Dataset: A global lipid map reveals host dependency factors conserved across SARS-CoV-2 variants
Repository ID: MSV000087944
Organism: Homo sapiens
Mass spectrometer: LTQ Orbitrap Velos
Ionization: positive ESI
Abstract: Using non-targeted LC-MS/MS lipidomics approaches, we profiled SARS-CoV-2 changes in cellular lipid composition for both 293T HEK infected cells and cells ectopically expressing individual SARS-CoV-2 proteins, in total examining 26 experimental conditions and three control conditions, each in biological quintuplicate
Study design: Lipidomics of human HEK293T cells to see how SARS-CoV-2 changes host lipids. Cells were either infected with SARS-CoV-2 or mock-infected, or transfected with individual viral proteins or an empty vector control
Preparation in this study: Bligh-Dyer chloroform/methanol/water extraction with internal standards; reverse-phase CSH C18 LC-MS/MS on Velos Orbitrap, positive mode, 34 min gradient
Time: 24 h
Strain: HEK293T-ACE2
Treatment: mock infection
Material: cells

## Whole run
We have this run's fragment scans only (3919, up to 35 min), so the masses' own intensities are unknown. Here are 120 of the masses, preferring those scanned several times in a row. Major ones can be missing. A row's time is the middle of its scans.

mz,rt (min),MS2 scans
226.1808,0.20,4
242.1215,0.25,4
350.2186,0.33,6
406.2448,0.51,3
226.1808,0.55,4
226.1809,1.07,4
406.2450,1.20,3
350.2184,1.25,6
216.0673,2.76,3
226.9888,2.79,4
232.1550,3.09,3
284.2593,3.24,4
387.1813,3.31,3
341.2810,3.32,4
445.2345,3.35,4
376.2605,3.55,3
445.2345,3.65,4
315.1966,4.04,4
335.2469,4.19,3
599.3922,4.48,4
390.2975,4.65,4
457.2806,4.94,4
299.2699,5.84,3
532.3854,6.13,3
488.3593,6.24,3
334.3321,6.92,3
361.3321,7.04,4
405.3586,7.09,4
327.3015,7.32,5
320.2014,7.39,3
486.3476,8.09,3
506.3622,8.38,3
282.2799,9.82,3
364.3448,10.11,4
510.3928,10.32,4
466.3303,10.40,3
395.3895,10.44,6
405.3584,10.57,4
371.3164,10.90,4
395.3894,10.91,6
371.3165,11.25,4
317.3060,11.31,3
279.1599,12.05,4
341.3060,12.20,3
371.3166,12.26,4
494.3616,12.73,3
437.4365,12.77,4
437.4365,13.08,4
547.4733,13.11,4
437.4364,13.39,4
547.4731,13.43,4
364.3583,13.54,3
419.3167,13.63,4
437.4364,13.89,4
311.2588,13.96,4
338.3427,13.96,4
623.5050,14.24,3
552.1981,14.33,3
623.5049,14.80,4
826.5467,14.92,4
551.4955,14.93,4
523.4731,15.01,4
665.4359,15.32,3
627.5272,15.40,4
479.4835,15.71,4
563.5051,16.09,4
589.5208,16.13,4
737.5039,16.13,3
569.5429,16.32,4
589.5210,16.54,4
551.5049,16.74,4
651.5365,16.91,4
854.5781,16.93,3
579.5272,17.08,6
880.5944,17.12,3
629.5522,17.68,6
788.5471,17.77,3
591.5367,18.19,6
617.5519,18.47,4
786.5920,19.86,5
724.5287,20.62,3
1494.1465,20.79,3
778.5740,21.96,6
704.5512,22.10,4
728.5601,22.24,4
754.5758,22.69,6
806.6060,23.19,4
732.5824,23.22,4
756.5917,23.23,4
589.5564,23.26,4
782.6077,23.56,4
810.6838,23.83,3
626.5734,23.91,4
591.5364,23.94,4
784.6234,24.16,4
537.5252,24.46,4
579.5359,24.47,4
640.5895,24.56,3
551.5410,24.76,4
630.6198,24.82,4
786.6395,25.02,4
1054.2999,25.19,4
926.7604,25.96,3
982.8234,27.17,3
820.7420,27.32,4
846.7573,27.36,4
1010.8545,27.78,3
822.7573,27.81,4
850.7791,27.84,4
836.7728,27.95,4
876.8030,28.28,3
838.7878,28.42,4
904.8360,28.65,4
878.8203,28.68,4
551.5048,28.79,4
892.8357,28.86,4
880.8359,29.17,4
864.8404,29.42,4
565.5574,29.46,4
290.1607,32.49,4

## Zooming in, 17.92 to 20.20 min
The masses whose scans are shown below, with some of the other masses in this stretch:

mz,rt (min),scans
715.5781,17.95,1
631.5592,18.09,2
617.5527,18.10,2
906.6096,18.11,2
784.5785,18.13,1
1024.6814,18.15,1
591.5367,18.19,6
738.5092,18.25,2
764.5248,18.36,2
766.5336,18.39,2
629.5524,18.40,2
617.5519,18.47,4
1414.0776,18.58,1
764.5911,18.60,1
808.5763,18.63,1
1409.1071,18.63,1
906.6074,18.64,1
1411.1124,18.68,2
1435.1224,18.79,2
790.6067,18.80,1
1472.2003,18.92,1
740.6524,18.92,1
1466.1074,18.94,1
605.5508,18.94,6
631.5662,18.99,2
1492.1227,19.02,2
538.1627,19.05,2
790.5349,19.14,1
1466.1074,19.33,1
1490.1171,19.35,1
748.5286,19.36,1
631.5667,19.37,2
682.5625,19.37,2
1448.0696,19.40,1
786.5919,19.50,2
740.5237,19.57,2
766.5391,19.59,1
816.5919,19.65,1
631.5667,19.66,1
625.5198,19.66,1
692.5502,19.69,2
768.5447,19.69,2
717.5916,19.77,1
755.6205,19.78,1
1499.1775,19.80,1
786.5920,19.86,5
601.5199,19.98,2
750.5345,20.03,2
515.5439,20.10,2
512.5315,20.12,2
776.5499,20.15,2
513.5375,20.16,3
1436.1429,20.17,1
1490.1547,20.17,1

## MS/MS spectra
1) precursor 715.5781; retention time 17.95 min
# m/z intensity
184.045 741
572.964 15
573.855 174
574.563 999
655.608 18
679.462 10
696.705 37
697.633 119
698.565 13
Probably PE-Cer 38:2;O2, C40H79N2O6P, as [M+H]+.

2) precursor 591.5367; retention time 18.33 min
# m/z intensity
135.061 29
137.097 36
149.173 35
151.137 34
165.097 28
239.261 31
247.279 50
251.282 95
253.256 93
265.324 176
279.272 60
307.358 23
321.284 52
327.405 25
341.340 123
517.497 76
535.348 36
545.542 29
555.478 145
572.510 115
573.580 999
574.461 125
Ion formula C38H71O4+; adduct and structure open. This scan alone may not settle the call. Some main peaks are unassigned, so the spectrum may be mixed.

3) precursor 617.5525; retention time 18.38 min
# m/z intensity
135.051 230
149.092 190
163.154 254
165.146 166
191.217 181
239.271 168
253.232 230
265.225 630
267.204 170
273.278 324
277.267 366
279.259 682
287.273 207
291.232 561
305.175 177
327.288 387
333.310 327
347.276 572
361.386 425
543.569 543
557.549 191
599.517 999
Best ion formula, uncertain: C40H73O4+. Some main peaks are unassigned, so the spectrum may be mixed.

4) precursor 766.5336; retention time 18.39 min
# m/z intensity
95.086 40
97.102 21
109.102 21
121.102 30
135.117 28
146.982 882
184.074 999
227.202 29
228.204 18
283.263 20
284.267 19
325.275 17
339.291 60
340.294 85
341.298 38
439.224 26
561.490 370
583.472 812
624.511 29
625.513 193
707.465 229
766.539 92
Losses from the precursor: C2H8NO4P to 625.513. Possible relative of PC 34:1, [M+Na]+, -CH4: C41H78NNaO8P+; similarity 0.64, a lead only.

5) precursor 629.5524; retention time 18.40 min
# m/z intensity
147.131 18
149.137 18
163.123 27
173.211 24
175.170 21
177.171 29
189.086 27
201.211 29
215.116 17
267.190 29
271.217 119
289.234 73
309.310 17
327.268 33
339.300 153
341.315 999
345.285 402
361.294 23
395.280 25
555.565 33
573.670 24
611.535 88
Best ion formula, uncertain: C41H73O4+. This scan alone may not settle the call. Some main peaks are unassigned, so the spectrum may be mixed.

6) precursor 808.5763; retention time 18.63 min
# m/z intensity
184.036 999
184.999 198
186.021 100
Best ion formula, uncertain: C46H81NO8P+. What was isolated is the M+2 isotope of that ion.

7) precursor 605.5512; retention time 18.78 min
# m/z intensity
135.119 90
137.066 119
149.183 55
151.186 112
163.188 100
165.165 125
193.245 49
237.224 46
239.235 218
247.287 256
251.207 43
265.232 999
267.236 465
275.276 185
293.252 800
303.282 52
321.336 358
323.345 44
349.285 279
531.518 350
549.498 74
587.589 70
Best ion formula, uncertain: C39H73O4+. Some main peaks are unassigned, so the spectrum may be mixed.

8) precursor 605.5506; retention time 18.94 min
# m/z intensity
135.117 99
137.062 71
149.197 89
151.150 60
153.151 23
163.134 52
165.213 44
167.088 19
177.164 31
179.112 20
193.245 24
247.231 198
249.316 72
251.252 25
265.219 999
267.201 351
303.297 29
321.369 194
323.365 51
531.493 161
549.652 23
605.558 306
Best ion formula, uncertain: C39H73O4+. Some main peaks are unassigned, so the spectrum may be mixed.

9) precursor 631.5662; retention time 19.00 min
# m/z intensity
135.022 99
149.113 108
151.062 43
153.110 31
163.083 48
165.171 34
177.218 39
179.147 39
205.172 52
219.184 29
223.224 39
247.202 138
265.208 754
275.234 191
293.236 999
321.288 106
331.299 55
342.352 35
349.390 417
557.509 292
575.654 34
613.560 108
Ion formula C41H75O4+; adduct and structure open. This scan alone may not settle the call. Some main peaks are unassigned, so the spectrum may be mixed.

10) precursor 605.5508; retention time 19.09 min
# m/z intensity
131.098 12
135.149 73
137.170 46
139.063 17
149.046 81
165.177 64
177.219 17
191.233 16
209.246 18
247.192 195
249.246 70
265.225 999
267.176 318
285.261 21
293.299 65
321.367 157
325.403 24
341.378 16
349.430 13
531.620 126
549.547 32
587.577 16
Ion formula C39H73O4+; adduct and structure open. This scan alone may not settle the call. Some main peaks are unassigned, so the spectrum may be mixed.

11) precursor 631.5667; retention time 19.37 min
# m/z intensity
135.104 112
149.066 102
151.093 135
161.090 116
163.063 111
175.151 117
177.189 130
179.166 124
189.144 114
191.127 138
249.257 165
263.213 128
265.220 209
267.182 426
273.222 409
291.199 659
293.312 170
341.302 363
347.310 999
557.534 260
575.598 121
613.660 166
Ion formula C41H75O4+; adduct and structure open. This scan alone may not settle the call. Some main peaks are unassigned, so the spectrum may be mixed.

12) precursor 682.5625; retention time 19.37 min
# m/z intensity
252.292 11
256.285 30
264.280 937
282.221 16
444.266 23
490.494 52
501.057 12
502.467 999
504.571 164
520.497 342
Ion formula C40H76NO7+; adduct and structure open. This scan alone may not settle the call.

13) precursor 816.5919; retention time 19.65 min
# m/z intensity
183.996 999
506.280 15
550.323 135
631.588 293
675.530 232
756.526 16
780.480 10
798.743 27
A weak lead: PC 40:6, C48H84NO8P, [M+H-H2O]+. This scan alone may not settle the call.

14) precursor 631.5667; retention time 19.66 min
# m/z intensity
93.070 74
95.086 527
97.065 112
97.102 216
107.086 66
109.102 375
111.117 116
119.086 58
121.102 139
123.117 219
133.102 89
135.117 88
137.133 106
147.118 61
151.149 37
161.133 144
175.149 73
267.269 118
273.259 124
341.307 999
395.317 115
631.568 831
C41H75O4+; most likely C41H76O5 as [M+H-H2O]+. No structure assigned. Class: Glycerolipids.
Fragment ions: 93.070 C7H9+; 95.086 C7H11+; 97.065 C6H9O+; 97.102 C7H13+; 107.086 C8H11+; 109.102 C8H13+; 111.117 C8H15+; 119.086 C9H11+; 121.102 C9H13+; 123.117 C9H15+; 133.102 C10H13+; 135.117 C10H15+; 137.133 C10H17+; 147.118 C11H15+; 161.133 C12H17+; 175.149 C13H19+; 267.269 C18H35O+; 273.259 C20H33+; 341.307 C21H41O3+; 395.317 C24H43O4+; 631.568 C41H75O4+ (precursor)

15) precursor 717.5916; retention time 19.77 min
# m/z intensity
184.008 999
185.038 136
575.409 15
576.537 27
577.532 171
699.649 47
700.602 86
Best ion formula, uncertain: C40H82N2O6P+.

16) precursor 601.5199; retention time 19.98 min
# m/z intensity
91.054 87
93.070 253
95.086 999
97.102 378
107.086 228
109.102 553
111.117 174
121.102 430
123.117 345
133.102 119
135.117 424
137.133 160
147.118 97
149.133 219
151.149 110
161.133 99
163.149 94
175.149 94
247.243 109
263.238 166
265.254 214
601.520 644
C39H69O4+; most likely C39H70O5 as [M+H-H2O]+. No structure assigned.
Fragment ions: 91.054 C7H7+; 93.070 C7H9+; 95.086 C7H11+; 97.102 C7H13+; 107.086 C8H11+; 109.102 C8H13+; 111.117 C8H15+; 121.102 C9H13+; 123.117 C9H15+; 133.102 C10H13+; 135.117 C10H15+; 137.133 C10H17+; 147.118 C11H15+; 149.133 C11H17+; 151.149 C11H19+; 161.133 C12H17+; 163.149 C12H19+; 175.149 C13H19+; 247.243 C18H31+; 263.238 C18H31O+; 265.254 C18H33O+; 601.520 C39H69O4+ (precursor)

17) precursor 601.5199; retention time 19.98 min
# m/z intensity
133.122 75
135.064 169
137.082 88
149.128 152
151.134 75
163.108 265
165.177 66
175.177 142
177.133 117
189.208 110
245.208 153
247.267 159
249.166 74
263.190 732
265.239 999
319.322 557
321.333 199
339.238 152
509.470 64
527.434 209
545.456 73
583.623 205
Best ion formula, uncertain: C39H69O4+. This scan alone may not settle the call. Some main peaks are unassigned, so the spectrum may be mixed.

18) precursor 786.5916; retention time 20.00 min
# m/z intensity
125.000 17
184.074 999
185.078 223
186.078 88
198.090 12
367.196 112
A weak lead: PC 36:3, C44H82NO8P, [M+H]+. What was isolated is the M+2 isotope of that ion.

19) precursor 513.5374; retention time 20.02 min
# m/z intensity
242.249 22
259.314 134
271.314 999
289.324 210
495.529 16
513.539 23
Reads as inorganic or metal-containing ion. This scan alone may not settle the call.

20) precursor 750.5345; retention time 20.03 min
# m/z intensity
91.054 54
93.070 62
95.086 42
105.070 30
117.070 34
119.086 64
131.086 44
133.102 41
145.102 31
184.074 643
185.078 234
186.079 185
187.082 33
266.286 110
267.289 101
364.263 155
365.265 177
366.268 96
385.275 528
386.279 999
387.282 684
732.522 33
Small ions: 119.086 C9H11+, 93.070 C7H9+, 91.054 C7H7+.

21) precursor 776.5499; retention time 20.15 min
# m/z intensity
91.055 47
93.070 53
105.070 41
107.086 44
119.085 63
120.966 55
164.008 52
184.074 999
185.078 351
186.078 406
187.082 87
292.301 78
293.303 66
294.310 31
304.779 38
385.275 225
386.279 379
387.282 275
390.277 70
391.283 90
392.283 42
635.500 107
A weak lead: PE 40:6, C45H78NO8P, [M+H-H2O]+. What was isolated is the M+2 isotope of that ion.

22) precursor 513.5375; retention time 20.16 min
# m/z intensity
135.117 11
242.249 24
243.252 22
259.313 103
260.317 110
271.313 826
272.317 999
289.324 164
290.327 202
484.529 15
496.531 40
Reads as inorganic or metal-containing ion. This scan alone may not settle the call.

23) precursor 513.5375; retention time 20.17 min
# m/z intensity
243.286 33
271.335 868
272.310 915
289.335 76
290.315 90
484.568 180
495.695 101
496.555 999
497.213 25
Reads as inorganic or metal-containing ion. This scan alone may not settle the call.

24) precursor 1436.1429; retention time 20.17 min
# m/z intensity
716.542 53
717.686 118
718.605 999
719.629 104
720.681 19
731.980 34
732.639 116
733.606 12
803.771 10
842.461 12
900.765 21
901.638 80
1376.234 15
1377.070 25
Best ion formula, uncertain: C80H161N2O14P2+. This ion alone may not settle the call. Some main peaks are unassigned, so the spectrum may be mixed.

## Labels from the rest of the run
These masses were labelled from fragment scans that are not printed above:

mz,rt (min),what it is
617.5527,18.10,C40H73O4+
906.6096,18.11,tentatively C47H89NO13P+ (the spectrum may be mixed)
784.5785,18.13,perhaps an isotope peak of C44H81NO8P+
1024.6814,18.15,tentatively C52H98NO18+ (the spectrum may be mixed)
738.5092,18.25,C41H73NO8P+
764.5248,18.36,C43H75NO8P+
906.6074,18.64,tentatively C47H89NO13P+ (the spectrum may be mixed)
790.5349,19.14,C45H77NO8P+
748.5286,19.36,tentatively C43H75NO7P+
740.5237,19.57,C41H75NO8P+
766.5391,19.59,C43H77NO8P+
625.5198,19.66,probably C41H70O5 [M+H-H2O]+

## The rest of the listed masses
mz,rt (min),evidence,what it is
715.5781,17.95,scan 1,"likely PE-Cer 38:2;O2, C40H79N2O6P [M+H]+"
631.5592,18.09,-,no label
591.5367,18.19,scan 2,probably C38H71O4+ (the spectrum may be mixed)
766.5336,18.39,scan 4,no label
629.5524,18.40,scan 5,tentatively C41H73O4+ (the spectrum may be mixed)
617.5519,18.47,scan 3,tentatively C40H73O4+ (the spectrum may be mixed)
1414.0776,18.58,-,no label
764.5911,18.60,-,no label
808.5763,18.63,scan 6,perhaps an isotope peak of C46H81NO8P+
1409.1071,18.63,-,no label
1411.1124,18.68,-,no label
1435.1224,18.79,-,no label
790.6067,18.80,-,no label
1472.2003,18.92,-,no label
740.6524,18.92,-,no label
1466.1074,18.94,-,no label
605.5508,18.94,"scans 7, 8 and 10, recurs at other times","tentatively C39H73O4+ (the spectrum may be mixed) (perhaps background, or a peak's tail)"
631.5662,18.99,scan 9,probably C41H75O4+ (the spectrum may be mixed)
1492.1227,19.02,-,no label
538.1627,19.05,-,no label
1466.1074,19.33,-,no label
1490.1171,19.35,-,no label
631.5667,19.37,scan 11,probably C41H75O4+ (the spectrum may be mixed)
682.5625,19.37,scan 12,probably C40H76NO7+
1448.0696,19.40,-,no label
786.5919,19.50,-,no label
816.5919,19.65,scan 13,"tentatively PC 40:6, C48H84NO8P [M+H-H2O]+"
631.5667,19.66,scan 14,probably C41H76O5 [M+H-H2O]+
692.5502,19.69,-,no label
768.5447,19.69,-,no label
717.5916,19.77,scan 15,tentatively C40H82N2O6P+
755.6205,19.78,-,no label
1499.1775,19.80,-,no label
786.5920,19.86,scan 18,perhaps an isotope peak of C44H83NO8P+
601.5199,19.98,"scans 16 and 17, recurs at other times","probably C39H70O5 [M+H-H2O]+ (perhaps background, or a peak's tail)"
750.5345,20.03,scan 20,no label
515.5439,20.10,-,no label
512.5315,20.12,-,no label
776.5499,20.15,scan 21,perhaps an isotope peak of C45H77NO7P+
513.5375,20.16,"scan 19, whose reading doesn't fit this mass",no label
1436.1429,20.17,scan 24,tentatively C80H161N2O14P2+ (the spectrum may be mixed)
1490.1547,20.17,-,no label